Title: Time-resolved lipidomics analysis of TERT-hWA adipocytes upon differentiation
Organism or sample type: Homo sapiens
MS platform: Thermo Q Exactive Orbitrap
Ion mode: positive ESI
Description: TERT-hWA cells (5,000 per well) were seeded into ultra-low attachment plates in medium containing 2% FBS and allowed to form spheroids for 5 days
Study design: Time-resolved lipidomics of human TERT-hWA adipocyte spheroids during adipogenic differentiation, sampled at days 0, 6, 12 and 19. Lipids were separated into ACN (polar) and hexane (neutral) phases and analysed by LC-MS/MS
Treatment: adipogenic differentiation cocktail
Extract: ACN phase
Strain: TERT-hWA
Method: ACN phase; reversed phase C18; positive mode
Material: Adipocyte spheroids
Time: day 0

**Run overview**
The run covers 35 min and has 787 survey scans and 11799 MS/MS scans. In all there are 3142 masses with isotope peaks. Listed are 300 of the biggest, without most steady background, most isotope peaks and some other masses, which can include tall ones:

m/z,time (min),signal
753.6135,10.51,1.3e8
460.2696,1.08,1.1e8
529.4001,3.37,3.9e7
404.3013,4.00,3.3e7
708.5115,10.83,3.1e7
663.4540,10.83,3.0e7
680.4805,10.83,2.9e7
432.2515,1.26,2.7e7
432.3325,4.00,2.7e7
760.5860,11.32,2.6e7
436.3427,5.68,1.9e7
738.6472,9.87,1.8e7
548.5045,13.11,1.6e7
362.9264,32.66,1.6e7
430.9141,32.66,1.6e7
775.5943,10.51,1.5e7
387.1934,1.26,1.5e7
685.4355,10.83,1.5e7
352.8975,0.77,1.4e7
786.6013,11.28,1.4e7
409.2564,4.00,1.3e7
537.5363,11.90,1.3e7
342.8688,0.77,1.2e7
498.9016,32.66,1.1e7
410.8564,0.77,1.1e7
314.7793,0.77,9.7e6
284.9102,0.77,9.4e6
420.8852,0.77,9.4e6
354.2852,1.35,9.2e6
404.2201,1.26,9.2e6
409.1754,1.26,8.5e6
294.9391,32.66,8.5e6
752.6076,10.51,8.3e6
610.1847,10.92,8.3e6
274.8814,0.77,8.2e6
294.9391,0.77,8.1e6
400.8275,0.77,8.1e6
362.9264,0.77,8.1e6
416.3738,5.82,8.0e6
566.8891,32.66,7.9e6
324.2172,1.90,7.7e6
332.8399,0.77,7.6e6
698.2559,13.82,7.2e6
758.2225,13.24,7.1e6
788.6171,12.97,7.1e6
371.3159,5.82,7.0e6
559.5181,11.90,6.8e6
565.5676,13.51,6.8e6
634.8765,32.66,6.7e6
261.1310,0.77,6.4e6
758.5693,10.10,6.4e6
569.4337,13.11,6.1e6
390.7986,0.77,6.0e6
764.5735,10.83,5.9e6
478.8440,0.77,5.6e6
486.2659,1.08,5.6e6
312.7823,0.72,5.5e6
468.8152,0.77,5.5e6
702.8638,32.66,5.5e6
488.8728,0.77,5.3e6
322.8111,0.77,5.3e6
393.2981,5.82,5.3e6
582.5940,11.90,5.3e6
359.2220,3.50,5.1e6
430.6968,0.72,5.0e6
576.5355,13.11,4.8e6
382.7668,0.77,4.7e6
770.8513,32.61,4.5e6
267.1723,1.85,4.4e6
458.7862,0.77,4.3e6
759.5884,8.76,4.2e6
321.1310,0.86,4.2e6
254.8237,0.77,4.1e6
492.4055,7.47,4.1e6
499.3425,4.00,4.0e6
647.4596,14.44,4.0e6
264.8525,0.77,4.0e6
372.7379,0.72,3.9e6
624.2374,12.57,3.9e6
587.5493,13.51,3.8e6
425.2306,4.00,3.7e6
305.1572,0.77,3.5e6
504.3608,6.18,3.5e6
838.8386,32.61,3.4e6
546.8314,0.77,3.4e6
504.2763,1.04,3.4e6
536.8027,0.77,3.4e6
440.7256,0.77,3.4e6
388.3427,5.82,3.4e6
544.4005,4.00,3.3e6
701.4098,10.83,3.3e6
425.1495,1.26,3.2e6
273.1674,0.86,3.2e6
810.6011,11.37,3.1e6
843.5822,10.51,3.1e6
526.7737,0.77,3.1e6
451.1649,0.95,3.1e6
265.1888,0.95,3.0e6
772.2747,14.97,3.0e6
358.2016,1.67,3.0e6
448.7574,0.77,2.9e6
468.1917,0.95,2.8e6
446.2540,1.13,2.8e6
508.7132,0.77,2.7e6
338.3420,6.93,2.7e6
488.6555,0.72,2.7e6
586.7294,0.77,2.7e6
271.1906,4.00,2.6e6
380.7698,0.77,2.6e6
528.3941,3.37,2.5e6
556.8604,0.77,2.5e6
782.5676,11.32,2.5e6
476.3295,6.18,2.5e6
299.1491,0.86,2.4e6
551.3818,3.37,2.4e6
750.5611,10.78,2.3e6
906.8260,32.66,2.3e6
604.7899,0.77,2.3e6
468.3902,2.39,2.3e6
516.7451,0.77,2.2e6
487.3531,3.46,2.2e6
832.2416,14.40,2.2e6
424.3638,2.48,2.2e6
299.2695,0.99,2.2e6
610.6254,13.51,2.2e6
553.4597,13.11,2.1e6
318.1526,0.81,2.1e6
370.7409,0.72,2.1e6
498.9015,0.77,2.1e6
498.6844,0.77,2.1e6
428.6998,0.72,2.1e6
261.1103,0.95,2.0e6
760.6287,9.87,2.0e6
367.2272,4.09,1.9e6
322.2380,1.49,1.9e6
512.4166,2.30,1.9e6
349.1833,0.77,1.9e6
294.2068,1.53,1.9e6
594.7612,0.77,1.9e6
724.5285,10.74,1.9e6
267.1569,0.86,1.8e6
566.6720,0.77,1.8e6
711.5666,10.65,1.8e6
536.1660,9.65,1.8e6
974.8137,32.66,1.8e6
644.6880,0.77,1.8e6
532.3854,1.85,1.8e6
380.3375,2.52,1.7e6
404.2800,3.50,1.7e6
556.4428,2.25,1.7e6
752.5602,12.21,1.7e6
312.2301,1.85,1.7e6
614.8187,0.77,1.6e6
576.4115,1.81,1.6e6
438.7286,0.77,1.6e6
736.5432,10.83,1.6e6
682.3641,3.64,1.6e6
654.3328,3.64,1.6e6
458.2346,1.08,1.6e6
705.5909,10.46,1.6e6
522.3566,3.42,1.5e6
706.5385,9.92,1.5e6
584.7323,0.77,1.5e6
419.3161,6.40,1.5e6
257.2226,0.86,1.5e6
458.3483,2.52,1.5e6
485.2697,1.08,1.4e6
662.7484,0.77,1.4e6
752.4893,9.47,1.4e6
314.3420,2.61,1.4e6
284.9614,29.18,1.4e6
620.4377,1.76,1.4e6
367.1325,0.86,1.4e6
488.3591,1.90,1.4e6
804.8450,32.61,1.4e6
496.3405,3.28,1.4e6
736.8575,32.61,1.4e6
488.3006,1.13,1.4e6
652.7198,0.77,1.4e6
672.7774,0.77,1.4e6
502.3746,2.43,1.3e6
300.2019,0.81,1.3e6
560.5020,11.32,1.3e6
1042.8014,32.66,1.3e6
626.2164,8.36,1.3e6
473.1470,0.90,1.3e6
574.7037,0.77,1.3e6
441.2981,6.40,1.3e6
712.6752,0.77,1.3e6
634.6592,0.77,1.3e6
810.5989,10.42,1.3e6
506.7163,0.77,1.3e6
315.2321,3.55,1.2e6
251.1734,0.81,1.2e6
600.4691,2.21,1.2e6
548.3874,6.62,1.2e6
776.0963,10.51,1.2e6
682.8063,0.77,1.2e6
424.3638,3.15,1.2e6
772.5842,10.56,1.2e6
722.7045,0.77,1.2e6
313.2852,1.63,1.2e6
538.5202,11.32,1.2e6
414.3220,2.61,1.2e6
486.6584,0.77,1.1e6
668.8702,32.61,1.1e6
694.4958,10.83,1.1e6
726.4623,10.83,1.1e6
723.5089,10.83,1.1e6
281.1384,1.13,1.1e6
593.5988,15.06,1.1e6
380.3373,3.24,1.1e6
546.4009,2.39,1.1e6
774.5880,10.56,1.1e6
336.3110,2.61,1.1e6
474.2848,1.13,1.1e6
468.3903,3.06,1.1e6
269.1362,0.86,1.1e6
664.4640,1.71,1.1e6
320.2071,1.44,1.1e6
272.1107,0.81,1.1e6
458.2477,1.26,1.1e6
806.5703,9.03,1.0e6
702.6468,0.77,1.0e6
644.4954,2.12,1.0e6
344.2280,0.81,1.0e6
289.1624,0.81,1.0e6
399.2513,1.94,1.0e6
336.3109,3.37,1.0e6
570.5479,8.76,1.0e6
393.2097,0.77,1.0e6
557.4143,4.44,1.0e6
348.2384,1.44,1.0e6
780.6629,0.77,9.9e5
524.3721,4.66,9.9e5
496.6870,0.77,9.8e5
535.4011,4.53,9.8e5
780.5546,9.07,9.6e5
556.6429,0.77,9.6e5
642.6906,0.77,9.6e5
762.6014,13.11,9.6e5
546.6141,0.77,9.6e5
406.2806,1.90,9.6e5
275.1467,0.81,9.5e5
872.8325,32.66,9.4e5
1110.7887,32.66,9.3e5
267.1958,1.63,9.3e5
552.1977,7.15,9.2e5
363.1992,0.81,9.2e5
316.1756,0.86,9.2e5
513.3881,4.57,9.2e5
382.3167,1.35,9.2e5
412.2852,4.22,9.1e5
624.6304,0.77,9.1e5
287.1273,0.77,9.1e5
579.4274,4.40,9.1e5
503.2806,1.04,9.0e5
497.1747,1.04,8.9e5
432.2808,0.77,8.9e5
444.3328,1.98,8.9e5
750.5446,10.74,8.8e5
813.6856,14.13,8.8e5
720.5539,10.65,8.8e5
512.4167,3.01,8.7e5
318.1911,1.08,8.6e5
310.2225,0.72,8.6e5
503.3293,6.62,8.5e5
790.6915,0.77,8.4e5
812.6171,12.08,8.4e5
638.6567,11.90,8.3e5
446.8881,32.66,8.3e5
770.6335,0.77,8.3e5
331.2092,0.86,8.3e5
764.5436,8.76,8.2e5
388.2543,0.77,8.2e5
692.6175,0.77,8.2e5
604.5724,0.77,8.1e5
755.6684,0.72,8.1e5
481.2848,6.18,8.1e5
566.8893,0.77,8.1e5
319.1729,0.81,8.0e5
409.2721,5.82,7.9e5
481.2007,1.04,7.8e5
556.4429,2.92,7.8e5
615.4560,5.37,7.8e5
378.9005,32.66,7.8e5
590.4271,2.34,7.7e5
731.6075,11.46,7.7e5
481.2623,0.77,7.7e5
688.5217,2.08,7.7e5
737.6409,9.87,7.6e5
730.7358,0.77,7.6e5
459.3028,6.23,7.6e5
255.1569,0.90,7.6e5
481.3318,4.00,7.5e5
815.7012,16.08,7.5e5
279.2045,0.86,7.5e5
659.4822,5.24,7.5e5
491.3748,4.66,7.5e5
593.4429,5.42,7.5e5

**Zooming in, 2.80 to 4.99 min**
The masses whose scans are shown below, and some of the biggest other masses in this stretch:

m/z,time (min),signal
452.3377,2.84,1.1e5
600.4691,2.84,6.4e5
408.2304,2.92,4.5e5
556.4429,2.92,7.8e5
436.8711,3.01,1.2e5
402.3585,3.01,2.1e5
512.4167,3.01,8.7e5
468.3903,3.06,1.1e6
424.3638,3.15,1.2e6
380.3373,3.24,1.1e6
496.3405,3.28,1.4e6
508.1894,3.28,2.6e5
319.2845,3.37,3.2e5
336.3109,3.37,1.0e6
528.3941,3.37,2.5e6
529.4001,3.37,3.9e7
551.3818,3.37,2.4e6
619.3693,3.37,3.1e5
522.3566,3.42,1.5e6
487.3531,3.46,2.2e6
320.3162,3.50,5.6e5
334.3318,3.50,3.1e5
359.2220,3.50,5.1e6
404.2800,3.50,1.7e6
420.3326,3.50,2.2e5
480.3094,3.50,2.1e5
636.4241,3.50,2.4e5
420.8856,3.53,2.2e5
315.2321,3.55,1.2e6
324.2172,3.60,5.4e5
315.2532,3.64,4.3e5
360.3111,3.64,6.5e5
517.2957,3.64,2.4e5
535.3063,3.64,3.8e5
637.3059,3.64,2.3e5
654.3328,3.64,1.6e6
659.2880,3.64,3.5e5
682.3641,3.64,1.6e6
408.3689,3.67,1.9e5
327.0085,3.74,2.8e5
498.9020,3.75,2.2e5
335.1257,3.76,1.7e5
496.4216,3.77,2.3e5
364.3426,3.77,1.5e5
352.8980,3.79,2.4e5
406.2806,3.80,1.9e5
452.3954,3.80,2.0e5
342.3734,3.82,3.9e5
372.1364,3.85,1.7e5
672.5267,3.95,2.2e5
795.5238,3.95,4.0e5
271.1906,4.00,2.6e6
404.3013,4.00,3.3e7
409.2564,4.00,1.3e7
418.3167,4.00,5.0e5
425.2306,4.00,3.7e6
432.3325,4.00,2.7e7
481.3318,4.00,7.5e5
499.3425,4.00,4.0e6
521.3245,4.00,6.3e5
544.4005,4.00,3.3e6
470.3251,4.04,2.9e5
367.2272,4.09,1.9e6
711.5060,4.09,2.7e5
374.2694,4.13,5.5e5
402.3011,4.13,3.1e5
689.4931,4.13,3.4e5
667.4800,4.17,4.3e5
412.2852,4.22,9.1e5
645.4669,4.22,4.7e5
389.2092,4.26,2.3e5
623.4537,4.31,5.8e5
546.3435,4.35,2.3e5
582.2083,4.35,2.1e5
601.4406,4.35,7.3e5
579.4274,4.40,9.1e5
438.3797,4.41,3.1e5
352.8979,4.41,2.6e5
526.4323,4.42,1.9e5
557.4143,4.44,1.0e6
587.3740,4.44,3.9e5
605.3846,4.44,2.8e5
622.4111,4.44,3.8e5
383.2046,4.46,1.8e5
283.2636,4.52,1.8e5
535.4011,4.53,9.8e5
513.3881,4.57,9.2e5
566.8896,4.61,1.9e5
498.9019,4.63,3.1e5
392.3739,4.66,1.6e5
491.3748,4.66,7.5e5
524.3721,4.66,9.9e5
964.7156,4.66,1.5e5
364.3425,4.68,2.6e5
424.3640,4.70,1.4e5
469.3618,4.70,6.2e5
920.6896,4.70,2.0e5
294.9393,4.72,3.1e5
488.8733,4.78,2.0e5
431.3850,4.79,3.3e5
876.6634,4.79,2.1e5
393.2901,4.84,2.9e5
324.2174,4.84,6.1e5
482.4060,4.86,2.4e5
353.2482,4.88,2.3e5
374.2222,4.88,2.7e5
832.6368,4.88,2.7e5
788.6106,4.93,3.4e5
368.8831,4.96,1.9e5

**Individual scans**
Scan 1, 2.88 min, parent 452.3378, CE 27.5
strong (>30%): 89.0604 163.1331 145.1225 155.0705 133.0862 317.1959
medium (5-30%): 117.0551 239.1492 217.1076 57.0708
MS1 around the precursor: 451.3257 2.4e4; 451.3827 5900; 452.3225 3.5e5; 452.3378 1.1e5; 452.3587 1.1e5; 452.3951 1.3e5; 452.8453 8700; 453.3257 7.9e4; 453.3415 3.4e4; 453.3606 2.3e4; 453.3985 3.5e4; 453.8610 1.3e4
By mass alone: 163.1331 C8H19O3+, 155.0705 C8H11O3+, 145.1225 C8H17O2+, 133.0862 C6H13O3+, 117.0551 C5H9O3+, 89.0604 C4H9O2+. Formula: undetermined. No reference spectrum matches. The spectrum may be mixed.

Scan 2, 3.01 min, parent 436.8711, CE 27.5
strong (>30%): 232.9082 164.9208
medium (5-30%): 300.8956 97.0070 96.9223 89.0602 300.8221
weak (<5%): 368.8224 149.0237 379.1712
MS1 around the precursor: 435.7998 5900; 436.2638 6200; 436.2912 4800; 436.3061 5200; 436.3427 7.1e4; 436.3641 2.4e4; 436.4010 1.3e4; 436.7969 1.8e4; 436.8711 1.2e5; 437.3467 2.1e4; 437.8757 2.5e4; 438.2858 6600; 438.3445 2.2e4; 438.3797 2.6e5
Reads as inorganic or metal-containing ion.

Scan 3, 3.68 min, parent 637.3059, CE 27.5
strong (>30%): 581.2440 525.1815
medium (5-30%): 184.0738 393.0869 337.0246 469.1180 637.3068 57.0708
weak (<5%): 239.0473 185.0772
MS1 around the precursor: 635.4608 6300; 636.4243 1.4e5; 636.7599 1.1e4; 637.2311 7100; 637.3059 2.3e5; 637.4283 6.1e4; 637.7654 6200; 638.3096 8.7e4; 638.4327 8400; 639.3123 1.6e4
Tentatively CC(C)(C)c1ccc(OP2(=O)OCC3(CO2)COP(=O)(Oc2ccc(C(C)(C)C)cc2C(C)(C)C)OC3)c(C(C)(C)C)c1 (C33H50O8P2, [M+H]+). This ion alone may not settle the call.
Peak assignments:
  57.0708 C4H9+
  239.0473 C11H12O4P+
  337.0246 C11H15O8P2+
  393.0869 C15H23O8P2+
  469.1180 C21H27O8P2+
  525.1815 C25H35O8P2+
  581.2440 C29H43O8P2+ (loss of C4H8)
  637.3068 C33H51O8P2+ precursor

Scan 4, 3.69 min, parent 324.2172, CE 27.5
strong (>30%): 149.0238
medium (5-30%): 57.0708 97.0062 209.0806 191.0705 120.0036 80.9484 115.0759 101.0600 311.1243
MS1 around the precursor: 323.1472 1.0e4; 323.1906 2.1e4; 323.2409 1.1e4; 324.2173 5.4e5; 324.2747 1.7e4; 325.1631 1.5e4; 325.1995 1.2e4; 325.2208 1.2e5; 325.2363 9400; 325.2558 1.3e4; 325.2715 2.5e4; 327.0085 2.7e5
C18H30NO4+; most likely C18H26O4 as [M+NH4]+. No structure assigned.
Ranked candidates for C18H26O4 [M+NH4]+:
  2-O-heptyl 1-O-propyl benzene-1,2-dicarboxylate, CCCCCCCOC(=O)c1ccccc1C(=O)OCCC (0.16)
  CCCOC(=O)c1ccccc1C(=O)OC(C(C)C)C(C)C (0.06)
  4-O-heptyl 1-O-propyl benzene-1,4-dicarboxylate, CCCCCCCOC(=O)c1ccc(C(=O)OCCC)cc1 (0.05)
  3-O-heptyl 1-O-propyl benzene-1,3-dicarboxylate, CCCCCCCOC(=O)c1cccc(C(=O)OCCC)c1 (0.03)
  not listed (0.70)
Peak assignments:
  57.0708 C4H9+
  101.0600 C5H9O2+
  115.0759 C6H11O2+
  149.0238 C8H5O3+
  209.0806 C11H13O4+

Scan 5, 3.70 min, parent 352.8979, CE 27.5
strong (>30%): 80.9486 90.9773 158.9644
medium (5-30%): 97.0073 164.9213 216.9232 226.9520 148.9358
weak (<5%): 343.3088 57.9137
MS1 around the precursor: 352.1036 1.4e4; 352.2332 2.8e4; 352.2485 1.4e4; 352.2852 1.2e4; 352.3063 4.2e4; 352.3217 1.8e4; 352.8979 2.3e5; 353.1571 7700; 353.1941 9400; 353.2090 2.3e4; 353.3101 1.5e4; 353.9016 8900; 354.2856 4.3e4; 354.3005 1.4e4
Reads as inorganic or metal-containing ion.

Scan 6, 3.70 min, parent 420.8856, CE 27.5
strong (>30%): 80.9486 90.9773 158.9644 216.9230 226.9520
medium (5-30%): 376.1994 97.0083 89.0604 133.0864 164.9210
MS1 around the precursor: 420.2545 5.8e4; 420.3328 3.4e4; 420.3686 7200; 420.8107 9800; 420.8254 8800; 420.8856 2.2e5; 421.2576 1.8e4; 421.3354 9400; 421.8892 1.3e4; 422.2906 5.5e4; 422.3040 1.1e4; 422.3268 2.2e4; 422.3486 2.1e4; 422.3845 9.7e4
Reads as inorganic or metal-containing ion.

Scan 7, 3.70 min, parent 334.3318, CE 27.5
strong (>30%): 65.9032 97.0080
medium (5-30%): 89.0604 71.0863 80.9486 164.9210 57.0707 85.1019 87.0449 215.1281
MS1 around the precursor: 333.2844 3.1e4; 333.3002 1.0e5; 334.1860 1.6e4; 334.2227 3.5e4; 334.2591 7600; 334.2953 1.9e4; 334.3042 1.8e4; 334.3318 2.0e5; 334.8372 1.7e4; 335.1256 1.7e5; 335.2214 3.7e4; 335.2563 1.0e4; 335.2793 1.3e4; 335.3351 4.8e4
Best ion formula, uncertain: C19H44NO3+. A better scan would help confirm this. Some main peaks are unassigned, so the spectrum may be mixed.

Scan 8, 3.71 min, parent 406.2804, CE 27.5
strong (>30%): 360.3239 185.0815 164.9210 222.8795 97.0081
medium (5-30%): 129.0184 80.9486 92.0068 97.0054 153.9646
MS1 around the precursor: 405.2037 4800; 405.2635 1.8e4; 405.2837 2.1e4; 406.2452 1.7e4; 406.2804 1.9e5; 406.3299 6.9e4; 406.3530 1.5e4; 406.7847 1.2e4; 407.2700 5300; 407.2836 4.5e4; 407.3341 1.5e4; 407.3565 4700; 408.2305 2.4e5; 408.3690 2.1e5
Best ion formula, uncertain: C20H40NO7+. This spectrum alone may not be enough to confirm it. Some main peaks are unassigned, so the spectrum may be mixed.

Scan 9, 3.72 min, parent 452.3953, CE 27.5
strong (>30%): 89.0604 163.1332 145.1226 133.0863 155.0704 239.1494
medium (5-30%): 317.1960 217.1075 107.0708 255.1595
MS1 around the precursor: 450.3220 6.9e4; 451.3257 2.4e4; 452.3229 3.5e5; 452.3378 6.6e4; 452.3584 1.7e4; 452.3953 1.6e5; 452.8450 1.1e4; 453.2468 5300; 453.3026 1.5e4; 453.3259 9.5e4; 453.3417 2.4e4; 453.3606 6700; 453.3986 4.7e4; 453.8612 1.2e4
C24H54NO6+; most likely C24H50O6 as [M+NH4]+. No structure assigned. The spectrum may be mixed.
Ranked candidates for C24H50O6 [M+NH4]+:
  CCCCCCCCCCCCCCOCCOCCOCCOCCOCCO (0.19)
  CCCCCCCCCCOCCOCCOCCOCCOCCOCCCC (0.09)
  not listed (0.72)
Peak assignments:
  107.0708 C4H11O3+
  145.1226 C8H17O2+
  155.0704 C8H11O3+
  163.1332 C8H19O3+
  239.1494 C10H23O6+

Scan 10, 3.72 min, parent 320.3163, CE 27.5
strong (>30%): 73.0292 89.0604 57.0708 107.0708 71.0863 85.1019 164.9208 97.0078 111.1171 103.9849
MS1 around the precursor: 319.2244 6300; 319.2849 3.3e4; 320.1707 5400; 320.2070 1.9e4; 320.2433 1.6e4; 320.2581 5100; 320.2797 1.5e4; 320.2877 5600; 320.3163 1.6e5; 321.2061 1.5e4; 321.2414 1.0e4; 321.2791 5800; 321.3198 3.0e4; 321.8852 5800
[M+NH4]+ of C18H38O3; a weak lead is 2-(2-tetradecoxyethoxy)ethanol, CCCCCCCCCCCCCCOCCOCCO or something close to it.
Peak assignments:
  57.0708 C4H9+
  71.0863 C5H11+
  73.0292 C3H5O2+
  85.1019 C6H13+
  107.0708 C4H11O3+
  111.1171 C8H15+

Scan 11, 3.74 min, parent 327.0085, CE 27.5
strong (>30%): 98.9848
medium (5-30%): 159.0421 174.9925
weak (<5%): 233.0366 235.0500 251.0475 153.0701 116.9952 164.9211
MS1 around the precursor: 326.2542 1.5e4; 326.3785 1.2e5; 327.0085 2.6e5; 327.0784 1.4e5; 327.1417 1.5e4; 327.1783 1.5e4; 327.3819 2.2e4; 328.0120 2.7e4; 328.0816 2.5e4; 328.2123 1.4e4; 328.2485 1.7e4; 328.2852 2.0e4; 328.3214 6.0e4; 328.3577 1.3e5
Best ion formula, uncertain: C9H19Cl3O4P+.

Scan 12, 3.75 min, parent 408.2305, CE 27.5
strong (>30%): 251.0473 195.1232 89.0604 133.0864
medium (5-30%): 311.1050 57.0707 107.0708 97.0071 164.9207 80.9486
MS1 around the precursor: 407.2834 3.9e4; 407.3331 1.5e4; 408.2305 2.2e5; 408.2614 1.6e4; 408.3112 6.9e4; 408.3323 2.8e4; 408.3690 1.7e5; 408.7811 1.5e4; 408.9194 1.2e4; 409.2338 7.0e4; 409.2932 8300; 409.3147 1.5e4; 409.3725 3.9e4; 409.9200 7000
By mass alone: 133.0864 C6H13O3+, 107.0708 C4H11O3+, 89.0604 C4H9O2+. Formula: undetermined. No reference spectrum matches. The spectrum may be mixed.

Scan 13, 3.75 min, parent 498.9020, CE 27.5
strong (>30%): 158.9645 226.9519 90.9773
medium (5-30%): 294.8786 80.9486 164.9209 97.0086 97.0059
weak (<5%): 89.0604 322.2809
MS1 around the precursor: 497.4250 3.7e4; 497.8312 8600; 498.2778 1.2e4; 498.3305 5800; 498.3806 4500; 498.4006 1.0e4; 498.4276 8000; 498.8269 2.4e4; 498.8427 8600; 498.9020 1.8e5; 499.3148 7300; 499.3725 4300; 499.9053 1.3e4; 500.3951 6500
Reads as salt cluster ion.

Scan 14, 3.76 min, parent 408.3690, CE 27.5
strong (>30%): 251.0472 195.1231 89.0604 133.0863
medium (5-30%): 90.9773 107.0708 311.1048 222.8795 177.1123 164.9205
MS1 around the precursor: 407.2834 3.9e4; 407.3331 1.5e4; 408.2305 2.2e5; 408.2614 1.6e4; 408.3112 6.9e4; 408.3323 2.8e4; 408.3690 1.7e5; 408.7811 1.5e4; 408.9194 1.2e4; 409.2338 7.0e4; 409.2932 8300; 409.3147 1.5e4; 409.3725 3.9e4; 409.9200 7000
Best ion formula, uncertain: C22H50NO5+. The spectrum may be mixed.
Ranked candidates for C22H46O5 [M+NH4]+:
  2-[2-[2-(2-tetradecoxyethoxy)ethoxy]ethoxy]ethanol, CCCCCCCCCCCCCCOCCOCCOCCOCCO (0.39)
  CCCCCCCCCCCCC(C)OCCOCCOCCOCCO (in silico) (0.03)
  not listed (0.58)
Peak assignments:
  107.0708 C4H11O3+
  195.1231 C8H19O5+

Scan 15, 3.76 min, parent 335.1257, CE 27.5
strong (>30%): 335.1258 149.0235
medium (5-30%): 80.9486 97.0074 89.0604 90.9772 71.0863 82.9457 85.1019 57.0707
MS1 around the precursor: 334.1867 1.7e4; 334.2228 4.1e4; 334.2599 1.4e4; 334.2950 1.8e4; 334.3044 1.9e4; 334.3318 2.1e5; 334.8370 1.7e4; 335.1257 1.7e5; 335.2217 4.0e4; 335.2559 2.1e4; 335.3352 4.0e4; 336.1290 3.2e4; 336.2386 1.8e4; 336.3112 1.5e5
The ion is C19H20NaO4+. This ion alone may not settle the call.

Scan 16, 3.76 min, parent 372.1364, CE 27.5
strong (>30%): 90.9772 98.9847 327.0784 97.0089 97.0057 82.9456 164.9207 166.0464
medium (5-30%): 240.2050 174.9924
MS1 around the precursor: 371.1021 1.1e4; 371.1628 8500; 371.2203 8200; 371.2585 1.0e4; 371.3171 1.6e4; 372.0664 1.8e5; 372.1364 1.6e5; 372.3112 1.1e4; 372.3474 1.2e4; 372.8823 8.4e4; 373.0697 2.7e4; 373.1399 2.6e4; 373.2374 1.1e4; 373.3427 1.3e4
Mass differences fit C2H7N to 327.0784. Formula: undetermined. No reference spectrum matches. The spectrum may be mixed.

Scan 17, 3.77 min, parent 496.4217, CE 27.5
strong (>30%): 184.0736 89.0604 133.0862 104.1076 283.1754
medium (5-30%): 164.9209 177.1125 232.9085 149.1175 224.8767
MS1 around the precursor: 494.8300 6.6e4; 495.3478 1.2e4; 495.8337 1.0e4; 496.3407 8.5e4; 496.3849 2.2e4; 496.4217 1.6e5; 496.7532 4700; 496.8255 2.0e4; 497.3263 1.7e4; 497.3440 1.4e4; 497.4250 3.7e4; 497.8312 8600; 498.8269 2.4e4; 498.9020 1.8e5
By mass alone: 149.1175 C7H17O3+, 133.0862 C6H13O3+, 104.1076 C5H14NO+, 89.0604 C4H9O2+. Formula: undetermined. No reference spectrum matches.

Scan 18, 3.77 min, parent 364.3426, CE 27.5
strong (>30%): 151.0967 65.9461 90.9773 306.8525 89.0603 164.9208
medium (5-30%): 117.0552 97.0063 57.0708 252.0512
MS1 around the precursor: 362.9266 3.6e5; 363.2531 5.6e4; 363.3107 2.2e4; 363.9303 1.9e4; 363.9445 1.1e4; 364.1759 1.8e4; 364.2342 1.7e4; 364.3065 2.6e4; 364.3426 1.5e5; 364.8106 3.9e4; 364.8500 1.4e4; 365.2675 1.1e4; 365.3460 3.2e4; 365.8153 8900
[M+NH4]+ of C20H42O4; a weak lead is 2-[2-(2-tetradecoxyethoxy)ethoxy]ethanol, CCCCCCCCCCCCCCOCCOCCOCCO or something close to it. Some main peaks are unassigned, so the spectrum may be mixed. The spectrum may be mixed.

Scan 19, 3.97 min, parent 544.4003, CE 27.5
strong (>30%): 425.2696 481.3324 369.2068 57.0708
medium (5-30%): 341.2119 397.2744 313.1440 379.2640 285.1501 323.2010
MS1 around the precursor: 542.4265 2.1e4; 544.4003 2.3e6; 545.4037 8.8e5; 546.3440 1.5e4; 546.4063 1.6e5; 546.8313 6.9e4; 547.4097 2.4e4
Ranked ion formulas (unconfirmed): C30H56N3NaO2P+, score 0.10. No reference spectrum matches.

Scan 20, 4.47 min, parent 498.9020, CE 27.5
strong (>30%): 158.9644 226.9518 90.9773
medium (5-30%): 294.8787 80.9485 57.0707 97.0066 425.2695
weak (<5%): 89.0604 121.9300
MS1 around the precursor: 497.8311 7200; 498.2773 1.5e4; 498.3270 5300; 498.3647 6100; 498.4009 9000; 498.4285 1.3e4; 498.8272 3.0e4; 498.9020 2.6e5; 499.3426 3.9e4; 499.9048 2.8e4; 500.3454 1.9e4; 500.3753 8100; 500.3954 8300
Reads as salt cluster ion.

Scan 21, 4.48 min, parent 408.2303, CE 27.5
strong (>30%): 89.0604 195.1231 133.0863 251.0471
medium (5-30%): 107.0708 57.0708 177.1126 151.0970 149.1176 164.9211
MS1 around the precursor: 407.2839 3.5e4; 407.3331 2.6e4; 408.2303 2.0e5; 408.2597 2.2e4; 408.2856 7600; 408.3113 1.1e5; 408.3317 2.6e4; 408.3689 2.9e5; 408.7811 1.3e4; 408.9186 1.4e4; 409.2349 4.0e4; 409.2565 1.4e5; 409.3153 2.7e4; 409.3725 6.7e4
By mass alone: 151.0970 C6H15O4+, 149.1176 C7H17O3+, 133.0863 C6H13O3+, 107.0708 C4H11O3+, 89.0604 C4H9O2+. Formula: undetermined. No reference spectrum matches. The spectrum may be mixed.

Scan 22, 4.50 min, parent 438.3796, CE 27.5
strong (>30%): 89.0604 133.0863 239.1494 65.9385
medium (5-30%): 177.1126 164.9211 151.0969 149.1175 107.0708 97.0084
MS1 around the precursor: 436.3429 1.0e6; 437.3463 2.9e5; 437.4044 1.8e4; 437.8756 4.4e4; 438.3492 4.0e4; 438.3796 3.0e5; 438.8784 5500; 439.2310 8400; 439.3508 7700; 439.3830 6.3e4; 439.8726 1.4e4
C23H52NO6+; most likely C23H48O6 as [M+NH4]+. No structure assigned. Likely class: Organooxygen compounds.
Peak assignments:
  107.0708 C4H11O3+
  149.1175 C7H17O3+
  151.0969 C6H15O4+
  239.1494 C10H23O6+

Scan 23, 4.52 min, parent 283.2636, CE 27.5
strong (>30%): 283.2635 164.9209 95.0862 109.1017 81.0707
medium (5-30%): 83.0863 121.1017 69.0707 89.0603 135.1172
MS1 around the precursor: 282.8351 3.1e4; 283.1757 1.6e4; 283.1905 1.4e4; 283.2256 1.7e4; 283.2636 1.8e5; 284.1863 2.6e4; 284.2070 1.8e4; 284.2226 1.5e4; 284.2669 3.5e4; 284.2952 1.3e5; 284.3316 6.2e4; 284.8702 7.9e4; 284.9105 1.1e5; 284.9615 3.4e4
C18H35O2+; most likely C18H34O2 as [M+H]+. No structure assigned.
Peak assignments:
  69.0707 C5H9+
  81.0707 C6H9+
  83.0863 C6H11+
  95.0862 C7H11+
  109.1017 C8H13+
  121.1017 C9H13+
  135.1172 C10H15+
  283.2635 C18H35O2+ precursor

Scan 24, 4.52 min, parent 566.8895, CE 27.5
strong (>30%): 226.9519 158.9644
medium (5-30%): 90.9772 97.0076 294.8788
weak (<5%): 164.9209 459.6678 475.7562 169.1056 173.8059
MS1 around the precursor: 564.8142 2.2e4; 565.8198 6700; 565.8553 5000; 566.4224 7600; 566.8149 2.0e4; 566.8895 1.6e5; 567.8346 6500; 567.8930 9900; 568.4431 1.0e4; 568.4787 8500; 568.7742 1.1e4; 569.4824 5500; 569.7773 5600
Reads as salt cluster ion.

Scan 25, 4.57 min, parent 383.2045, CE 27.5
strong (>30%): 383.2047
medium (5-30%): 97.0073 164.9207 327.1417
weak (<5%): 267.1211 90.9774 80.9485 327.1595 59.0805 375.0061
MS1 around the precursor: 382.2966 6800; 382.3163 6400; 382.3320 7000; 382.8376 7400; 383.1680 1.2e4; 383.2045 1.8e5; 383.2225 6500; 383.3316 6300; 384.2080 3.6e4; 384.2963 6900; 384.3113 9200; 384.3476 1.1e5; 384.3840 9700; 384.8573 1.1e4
The ion is C18H32NaO7+. A better scan would help confirm this.

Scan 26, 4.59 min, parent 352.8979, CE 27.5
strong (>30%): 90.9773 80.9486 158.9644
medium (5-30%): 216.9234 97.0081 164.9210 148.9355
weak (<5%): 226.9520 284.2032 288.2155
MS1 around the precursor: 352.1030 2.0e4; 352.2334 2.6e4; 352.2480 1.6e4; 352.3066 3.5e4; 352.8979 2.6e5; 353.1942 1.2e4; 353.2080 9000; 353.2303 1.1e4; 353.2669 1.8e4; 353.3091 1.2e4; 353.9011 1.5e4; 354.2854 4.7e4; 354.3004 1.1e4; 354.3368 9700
Reads as inorganic or metal-containing ion.

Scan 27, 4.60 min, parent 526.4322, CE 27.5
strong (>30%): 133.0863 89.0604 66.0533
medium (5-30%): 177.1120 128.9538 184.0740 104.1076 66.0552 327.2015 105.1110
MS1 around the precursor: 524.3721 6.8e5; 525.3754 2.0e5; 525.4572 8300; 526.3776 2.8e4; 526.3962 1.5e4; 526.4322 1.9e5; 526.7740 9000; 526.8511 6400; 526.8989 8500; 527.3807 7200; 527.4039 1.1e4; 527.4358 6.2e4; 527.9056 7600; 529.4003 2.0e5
C27H60NO8+; most likely C27H56O8 as [M+NH4]+. No structure assigned.
Ranked candidates for C27H56O8 [M+NH4]+:
  CCCCCCCCCCCCCOCCOCCOCCOCCOCCOCCOCCO (0.26)
  CC(C)CCCCCCCCCCOCCOCCOCCOCCOCCOCCOCCO (0.07)
  CCCCCCCCCCCC(C)OCCOCCOCCOCCOCCOCCOCCO (in silico) (0.04)
  not listed (0.63)
Peak assignments:
  327.2015 C14H31O8+

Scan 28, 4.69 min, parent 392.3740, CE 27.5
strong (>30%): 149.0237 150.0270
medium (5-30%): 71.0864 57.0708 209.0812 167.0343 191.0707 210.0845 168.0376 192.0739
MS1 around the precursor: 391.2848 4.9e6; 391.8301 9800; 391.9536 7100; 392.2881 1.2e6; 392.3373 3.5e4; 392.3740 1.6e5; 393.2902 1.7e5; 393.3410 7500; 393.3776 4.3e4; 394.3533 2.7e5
Best ion formula, uncertain: C22H50NO4+. The spectrum may be mixed.

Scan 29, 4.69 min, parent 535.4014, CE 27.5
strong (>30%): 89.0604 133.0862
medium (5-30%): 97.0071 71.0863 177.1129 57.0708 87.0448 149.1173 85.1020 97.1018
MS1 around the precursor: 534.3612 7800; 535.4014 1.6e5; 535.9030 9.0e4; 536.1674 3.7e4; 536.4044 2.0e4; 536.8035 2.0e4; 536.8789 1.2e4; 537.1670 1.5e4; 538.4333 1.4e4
Reads as multiply charged ion. This ion alone may not settle the call.

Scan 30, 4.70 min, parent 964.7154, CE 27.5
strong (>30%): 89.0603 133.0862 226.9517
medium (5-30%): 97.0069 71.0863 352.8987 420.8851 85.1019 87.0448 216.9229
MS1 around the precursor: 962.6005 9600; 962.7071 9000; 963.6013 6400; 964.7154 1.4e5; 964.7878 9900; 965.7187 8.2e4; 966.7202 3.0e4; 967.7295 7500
C48H102NO17+; most likely C48H98O17 as [M+NH4]+. No structure assigned.
Ranked candidates for C48H98O17 [M+NH4]+:
  CCCCCCCCCCCCCCCCOCCOCCOCCOCCOCCOCCOCCOCCOCCOCCOCCOCCOCCOCCOCCOCCO (0.47)
  not listed (0.53)
Peak assignments:
  71.0863 C5H11+
  85.1019 C6H13+
  87.0448 C4H7O2+
  89.0603 C4H9O2+
  133.0862 C6H13O3+

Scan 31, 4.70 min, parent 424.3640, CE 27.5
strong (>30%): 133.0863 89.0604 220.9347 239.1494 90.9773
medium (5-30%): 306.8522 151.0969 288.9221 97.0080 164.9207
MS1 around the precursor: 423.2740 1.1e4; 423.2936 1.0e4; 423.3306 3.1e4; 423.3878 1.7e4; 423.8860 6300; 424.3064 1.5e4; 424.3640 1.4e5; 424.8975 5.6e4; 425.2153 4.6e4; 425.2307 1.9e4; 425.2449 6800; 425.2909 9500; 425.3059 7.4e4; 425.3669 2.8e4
[M+NH4]+ of C22H46O6; a weak lead is Laureth-5, CCCCCCCCCCCCOCCOCCOCCOCCOCCO or something close to it.
Peak assignments:
  151.0969 C6H15O4+
  239.1494 C10H23O6+

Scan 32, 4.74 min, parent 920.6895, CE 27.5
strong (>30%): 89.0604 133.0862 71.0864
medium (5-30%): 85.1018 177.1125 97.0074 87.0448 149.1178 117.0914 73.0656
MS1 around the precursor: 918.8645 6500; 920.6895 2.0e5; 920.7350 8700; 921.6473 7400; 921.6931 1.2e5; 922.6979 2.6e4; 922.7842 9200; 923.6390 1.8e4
[M+NH4]+ of C46H94O16; probably CCCCCCCCCCCCCCCCOCCOCCOCCOCCOCCOCCOCCOCCOCCOCCOCCOCCOCCOCCOCCO or a near isomer.
Peak assignments:
  71.0864 C5H11+
  73.0656 C4H9O+
  85.1018 C6H13+
  87.0448 C4H7O2+
  89.0604 C4H9O2+
  117.0914 C6H13O2+
  133.0862 C6H13O3+
  149.1178 C7H17O3+
  177.1125 C8H17O4+

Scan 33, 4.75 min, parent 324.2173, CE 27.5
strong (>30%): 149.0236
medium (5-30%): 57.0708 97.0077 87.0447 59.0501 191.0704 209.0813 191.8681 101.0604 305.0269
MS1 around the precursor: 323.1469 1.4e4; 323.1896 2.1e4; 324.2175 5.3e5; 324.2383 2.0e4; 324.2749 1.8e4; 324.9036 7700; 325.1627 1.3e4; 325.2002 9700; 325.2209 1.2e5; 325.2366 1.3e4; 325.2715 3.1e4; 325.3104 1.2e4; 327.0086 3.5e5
C18H30NO4+; most likely C18H26O4 as [M+NH4]+. No structure assigned. Likely class: Benzene and substituted derivatives.
Ranked candidates for C18H26O4 [M+NH4]+:
  2-O-heptyl 1-O-propyl benzene-1,2-dicarboxylate, CCCCCCCOC(=O)c1ccccc1C(=O)OCCC (0.16)
  CCCOC(=O)c1ccccc1C(=O)OC(C(C)C)C(C)C (0.06)
  4-O-heptyl 1-O-propyl benzene-1,4-dicarboxylate, CCCCCCCOC(=O)c1ccc(C(=O)OCCC)cc1 (0.05)
  3-O-heptyl 1-O-propyl benzene-1,3-dicarboxylate, CCCCCCCOC(=O)c1cccc(C(=O)OCCC)c1 (0.03)
  not listed (0.70)
Peak assignments:
  57.0708 C4H9+
  59.0501 C3H7O+
  87.0447 C4H7O2+
  101.0604 C5H9O2+
  149.0236 C8H5O3+
  209.0813 C11H13O4+

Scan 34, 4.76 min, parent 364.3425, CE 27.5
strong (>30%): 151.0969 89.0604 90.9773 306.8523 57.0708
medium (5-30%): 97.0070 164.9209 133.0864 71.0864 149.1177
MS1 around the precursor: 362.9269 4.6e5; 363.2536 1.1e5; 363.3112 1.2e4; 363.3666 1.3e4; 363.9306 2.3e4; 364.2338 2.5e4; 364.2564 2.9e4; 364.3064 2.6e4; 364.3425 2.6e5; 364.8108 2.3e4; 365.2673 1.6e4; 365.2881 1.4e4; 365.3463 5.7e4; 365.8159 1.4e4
[M+NH4]+ of C20H42O4; a weak lead is 2-[2-(2-tetradecoxyethoxy)ethoxy]ethanol, CCCCCCCCCCCCCCOCCOCCOCCO or something close to it.
Peak assignments:
  57.0708 C4H9+
  71.0864 C5H11+
  149.1177 C7H17O3+
  151.0969 C6H15O4+

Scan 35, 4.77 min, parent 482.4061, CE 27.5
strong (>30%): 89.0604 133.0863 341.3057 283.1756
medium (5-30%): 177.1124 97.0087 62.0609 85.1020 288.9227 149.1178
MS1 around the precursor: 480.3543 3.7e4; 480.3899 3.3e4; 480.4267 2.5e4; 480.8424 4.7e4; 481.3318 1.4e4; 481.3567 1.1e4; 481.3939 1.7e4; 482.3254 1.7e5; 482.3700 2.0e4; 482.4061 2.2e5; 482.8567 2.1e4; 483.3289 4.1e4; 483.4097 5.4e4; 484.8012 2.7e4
C25H56NO7+; most likely C25H52O7 as [M+NH4]+. No structure assigned.
Peak assignments:
  85.1020 C6H13+
  149.1178 C7H17O3+
  283.1756 C12H27O7+

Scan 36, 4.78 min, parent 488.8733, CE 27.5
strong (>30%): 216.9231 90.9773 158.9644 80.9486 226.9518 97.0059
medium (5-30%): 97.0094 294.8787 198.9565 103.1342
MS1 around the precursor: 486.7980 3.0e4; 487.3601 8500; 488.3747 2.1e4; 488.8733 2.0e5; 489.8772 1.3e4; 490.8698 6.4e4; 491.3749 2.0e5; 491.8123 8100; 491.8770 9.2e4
Reads as inorganic or metal-containing ion.

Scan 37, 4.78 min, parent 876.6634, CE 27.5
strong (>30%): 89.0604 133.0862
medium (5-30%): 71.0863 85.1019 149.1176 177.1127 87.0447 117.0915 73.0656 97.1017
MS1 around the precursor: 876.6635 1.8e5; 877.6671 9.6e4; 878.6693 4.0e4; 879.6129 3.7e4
[M+NH4]+ of C44H90O15; a weak lead is CCCCCCCCCCCCCCCCOCCOCCOCCOCCOCCOCCOCCOCCOCCOCCOCCOCCOCCOCCO or something close to it. Likely class: Organooxygen compounds.
Peak assignments:
  71.0863 C5H11+
  73.0656 C4H9O+
  85.1019 C6H13+
  87.0447 C4H7O2+
  89.0604 C4H9O2+
  97.1017 C7H13+
  117.0915 C6H13O2+
  133.0862 C6H13O3+
  149.1176 C7H17O3+
  177.1127 C8H17O4+

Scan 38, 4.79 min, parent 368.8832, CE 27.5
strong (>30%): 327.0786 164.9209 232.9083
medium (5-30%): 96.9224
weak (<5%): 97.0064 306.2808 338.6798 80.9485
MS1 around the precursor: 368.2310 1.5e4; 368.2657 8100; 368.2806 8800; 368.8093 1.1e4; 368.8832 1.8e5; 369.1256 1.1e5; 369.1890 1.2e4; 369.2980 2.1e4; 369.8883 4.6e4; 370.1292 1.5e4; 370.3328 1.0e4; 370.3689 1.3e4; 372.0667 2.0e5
Reads as inorganic or metal-containing ion.

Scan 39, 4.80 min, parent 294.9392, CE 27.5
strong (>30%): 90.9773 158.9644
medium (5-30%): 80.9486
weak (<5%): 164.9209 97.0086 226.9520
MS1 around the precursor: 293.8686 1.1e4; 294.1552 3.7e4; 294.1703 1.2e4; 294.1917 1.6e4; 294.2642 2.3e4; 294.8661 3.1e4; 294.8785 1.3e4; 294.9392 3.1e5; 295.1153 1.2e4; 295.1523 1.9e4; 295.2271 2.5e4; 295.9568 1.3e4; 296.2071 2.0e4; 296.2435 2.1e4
Reads as salt cluster ion.

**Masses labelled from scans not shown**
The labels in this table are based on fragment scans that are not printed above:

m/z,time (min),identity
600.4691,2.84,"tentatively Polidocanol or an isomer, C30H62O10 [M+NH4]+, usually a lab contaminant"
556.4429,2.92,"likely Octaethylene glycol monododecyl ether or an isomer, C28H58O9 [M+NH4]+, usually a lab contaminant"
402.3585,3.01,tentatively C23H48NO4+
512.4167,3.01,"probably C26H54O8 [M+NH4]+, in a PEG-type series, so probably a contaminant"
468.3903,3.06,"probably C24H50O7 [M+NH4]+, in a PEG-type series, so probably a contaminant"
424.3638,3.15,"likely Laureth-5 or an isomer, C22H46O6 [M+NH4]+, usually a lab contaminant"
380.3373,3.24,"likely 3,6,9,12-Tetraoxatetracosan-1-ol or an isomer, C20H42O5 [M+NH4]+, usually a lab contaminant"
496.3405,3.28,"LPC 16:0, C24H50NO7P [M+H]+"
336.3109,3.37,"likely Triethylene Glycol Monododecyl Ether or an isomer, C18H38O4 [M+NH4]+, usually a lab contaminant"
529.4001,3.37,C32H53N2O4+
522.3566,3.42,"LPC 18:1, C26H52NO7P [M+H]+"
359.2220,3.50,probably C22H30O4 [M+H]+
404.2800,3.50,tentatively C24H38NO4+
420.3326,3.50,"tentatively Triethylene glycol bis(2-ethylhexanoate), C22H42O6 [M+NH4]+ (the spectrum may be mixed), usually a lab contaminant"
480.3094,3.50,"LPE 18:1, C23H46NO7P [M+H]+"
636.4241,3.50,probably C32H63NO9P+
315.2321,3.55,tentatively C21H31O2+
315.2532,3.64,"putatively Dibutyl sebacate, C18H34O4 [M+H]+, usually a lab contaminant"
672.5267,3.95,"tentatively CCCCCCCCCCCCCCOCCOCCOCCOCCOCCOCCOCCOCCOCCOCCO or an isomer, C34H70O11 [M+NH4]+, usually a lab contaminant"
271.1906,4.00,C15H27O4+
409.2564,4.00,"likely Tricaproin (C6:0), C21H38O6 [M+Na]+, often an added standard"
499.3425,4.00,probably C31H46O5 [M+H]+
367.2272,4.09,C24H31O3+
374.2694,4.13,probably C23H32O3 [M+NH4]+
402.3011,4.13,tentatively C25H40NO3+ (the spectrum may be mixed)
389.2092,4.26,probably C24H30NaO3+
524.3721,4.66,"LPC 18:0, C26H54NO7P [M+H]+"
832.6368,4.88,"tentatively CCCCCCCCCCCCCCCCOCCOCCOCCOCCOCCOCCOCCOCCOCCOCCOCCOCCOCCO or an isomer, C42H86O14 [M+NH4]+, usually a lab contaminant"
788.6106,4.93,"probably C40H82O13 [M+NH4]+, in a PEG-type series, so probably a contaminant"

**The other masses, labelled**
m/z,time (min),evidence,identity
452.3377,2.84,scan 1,unassigned
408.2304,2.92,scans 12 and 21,unassigned
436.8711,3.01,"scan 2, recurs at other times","probably an inorganic or metal-containing ion (perhaps background, or a peak's tail)"
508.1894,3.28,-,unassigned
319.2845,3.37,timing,"probably [M+H]+ of the molecule that gives 336.3109 (likely Triethylene Glycol Monododecyl Ether or an isomer), usually a lab contaminant"
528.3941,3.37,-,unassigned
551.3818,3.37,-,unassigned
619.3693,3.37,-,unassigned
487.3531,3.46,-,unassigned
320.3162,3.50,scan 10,"tentatively 2-(2-tetradecoxyethoxy)ethanol or an isomer, C18H38O3 [M+NH4]+, usually a lab contaminant"
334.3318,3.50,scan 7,tentatively C19H44NO3+ (the spectrum may be mixed)
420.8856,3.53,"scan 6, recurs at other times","probably an inorganic or metal-containing ion (perhaps background, or a peak's tail)"
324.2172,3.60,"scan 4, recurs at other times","probably C18H26O4 [M+NH4]+ (perhaps background, or a peak's tail)"
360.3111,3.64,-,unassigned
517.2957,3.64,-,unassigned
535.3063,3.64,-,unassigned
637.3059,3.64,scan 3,"tentatively CC(C)(C)c1ccc(OP2(=O)OCC3(CO2)COP(=O)(Oc2ccc(C(C)(C)C)cc2C(C)(C)C)OC3)c(C(C)(C)C)c1, C33H50O8P2 [M+H]+, usually a lab contaminant"
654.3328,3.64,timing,"probably [M+NH4]+ of the molecule that gives 637.3059 (C33H50O8P2), usually a lab contaminant"
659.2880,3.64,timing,"probably [M+Na]+ of the molecule that gives 637.3059 (C33H50O8P2), usually a lab contaminant"
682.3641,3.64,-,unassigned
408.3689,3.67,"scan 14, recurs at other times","tentatively C22H50NO5+ (the spectrum may be mixed) (perhaps background, or a peak's tail)"
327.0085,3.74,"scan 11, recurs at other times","tentatively C9H19Cl3O4P+ (perhaps background, or a peak's tail)"
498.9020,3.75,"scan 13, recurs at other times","probably a salt cluster ion (perhaps background, or a peak's tail)"
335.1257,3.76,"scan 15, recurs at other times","probably C19H20NaO4+ (perhaps background, or a peak's tail)"
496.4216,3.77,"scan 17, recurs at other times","unassigned (perhaps background, or a peak's tail)"
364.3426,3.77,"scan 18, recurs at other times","tentatively 2-[2-(2-tetradecoxyethoxy)ethoxy]ethanol or an isomer, C20H42O4 [M+NH4]+ (the spectrum may be mixed), usually a lab contaminant (perhaps background, or a peak's tail)"
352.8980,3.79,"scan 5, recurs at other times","probably an inorganic or metal-containing ion (perhaps background, or a peak's tail)"
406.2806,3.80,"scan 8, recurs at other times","tentatively C20H40NO7+ (the spectrum may be mixed) (perhaps background, or a peak's tail)"
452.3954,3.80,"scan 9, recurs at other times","probably C24H50O6 [M+NH4]+ (the spectrum may be mixed) (perhaps background, or a peak's tail)"
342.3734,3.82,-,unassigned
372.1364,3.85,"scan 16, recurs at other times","unassigned (perhaps background, or a peak's tail)"
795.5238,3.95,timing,"probably [2M+Na]+ of the molecule that gives 409.2564 (likely Tricaproin (C6:0)), often an added standard"
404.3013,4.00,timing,"probably [M+NH4]+ of the molecule that gives 409.2564 (likely Tricaproin (C6:0)), often an added standard"
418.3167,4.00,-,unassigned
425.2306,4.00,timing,"probably [M+K]+ of the molecule that gives 409.2564 (likely Tricaproin (C6:0)), often an added standard"
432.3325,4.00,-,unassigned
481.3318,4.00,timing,probably [M+H-H2O]+ of the molecule that gives 499.3425 (C31H46O5)
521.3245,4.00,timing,probably [M+Na]+ of the molecule that gives 499.3425 (C31H46O5)
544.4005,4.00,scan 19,unassigned
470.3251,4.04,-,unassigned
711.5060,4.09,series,"probably a PEG-type polymer or detergent, in a series 44.026 Da apart in neutral mass"
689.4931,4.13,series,"probably a PEG-type polymer or detergent, in a series 44.026 Da apart in neutral mass"
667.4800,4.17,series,"probably a PEG-type polymer or detergent, in a series 44.026 Da apart in neutral mass"
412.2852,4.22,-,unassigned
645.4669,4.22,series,"probably a PEG-type polymer or detergent, in a series 44.026 Da apart in neutral mass"
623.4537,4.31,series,"probably a PEG-type polymer or detergent, in a series 44.026 Da apart in neutral mass"
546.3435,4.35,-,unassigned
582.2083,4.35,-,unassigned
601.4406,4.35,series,"probably a PEG-type polymer or detergent, in a series 44.026 Da apart in neutral mass"
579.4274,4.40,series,"probably a PEG-type polymer or detergent, in a series 44.026 Da apart in neutral mass"
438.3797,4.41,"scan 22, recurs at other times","probably C23H48O6 [M+NH4]+ (perhaps background, or a peak's tail)"
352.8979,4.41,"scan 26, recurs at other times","probably an inorganic or metal-containing ion (perhaps background, or a peak's tail)"
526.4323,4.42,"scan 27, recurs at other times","probably C27H56O8 [M+NH4]+ (perhaps background, or a peak's tail)"
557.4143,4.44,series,"probably a PEG-type polymer or detergent, in a series 44.026 Da apart in neutral mass"
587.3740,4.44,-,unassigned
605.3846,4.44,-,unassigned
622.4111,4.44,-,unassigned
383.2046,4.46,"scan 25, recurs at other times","probably C18H32NaO7+ (perhaps background, or a peak's tail)"
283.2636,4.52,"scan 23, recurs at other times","probably C18H34O2 [M+H]+ (perhaps background, or a peak's tail)"
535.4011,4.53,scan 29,"probably a multiply charged ion, in a PEG-type series, so probably a contaminant"
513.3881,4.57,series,"probably a PEG-type polymer or detergent, in a series 44.026 Da apart in neutral mass"
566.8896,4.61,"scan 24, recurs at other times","probably a salt cluster ion (perhaps background, or a peak's tail)"
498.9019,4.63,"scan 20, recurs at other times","probably a salt cluster ion (perhaps background, or a peak's tail)"
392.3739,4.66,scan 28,tentatively C22H50NO4+ (the spectrum may be mixed)
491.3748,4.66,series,"probably a PEG-type polymer or detergent, in a series 44.026 Da apart in neutral mass"
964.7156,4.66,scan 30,"probably C48H98O17 [M+NH4]+, in a PEG-type series, so probably a contaminant"
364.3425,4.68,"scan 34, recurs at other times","tentatively 2-[2-(2-tetradecoxyethoxy)ethoxy]ethanol or an isomer, C20H42O4 [M+NH4]+, usually a lab contaminant (perhaps background, or a peak's tail)"
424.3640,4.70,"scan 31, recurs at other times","tentatively Laureth-5 or an isomer, C22H46O6 [M+NH4]+, usually a lab contaminant (perhaps background, or a peak's tail)"
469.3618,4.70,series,"probably a PEG-type polymer or detergent, in a series 44.026 Da apart in neutral mass"
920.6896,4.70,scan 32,"likely CCCCCCCCCCCCCCCCOCCOCCOCCOCCOCCOCCOCCOCCOCCOCCOCCOCCOCCOCCOCCO or an isomer, C46H94O16 [M+NH4]+, usually a lab contaminant"
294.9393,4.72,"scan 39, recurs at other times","probably a salt cluster ion (perhaps background, or a peak's tail)"
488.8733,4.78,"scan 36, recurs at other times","probably an inorganic or metal-containing ion (perhaps background, or a peak's tail)"
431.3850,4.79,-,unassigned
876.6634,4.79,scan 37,"tentatively CCCCCCCCCCCCCCCCOCCOCCOCCOCCOCCOCCOCCOCCOCCOCCOCCOCCOCCOCCO or an isomer, C44H90O15 [M+NH4]+, usually a lab contaminant"
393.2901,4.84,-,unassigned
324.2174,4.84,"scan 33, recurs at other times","probably C18H26O4 [M+NH4]+ (perhaps background, or a peak's tail)"
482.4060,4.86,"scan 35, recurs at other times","probably C25H52O7 [M+NH4]+ (perhaps background, or a peak's tail)"
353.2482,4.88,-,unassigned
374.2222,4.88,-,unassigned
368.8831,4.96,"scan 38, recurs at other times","probably an inorganic or metal-containing ion (perhaps background, or a peak's tail)"

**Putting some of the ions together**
- At 3.37 min, 2 masses probably come from one molecule, likely Triethylene Glycol Monododecyl Ether or an isomer (C18H38O4), usually a lab contaminant: 336.3109 [M+NH4]+ and 319.2845 [M+H]+.
- At 3.64 min, 3 masses probably come from one molecule, tentatively CC(C)(C)c1ccc(OP2(=O)OCC3(CO2)COP(=O)(Oc2ccc(C(C)(C)C)cc2C(C)(C)C)OC3)c(C(C)(C)C)c1 (C33H50O8P2), usually a lab contaminant: 637.3059 [M+H]+, 659.2880 [M+Na]+ and 654.3328 [M+NH4]+.
- At 4.00 min, 4 masses probably come from one molecule, likely Tricaproin (C6:0) (C21H38O6), often an added standard: 409.2564 [M+Na]+, 404.3013 [M+NH4]+, 425.2306 [M+K]+ and 795.5238 [2M+Na]+.
- At 4.00 min, 3 masses probably come from one molecule, C31H46O5: 499.3425 [M+H]+, 521.3245 [M+Na]+ and 481.3318 [M+H-H2O]+.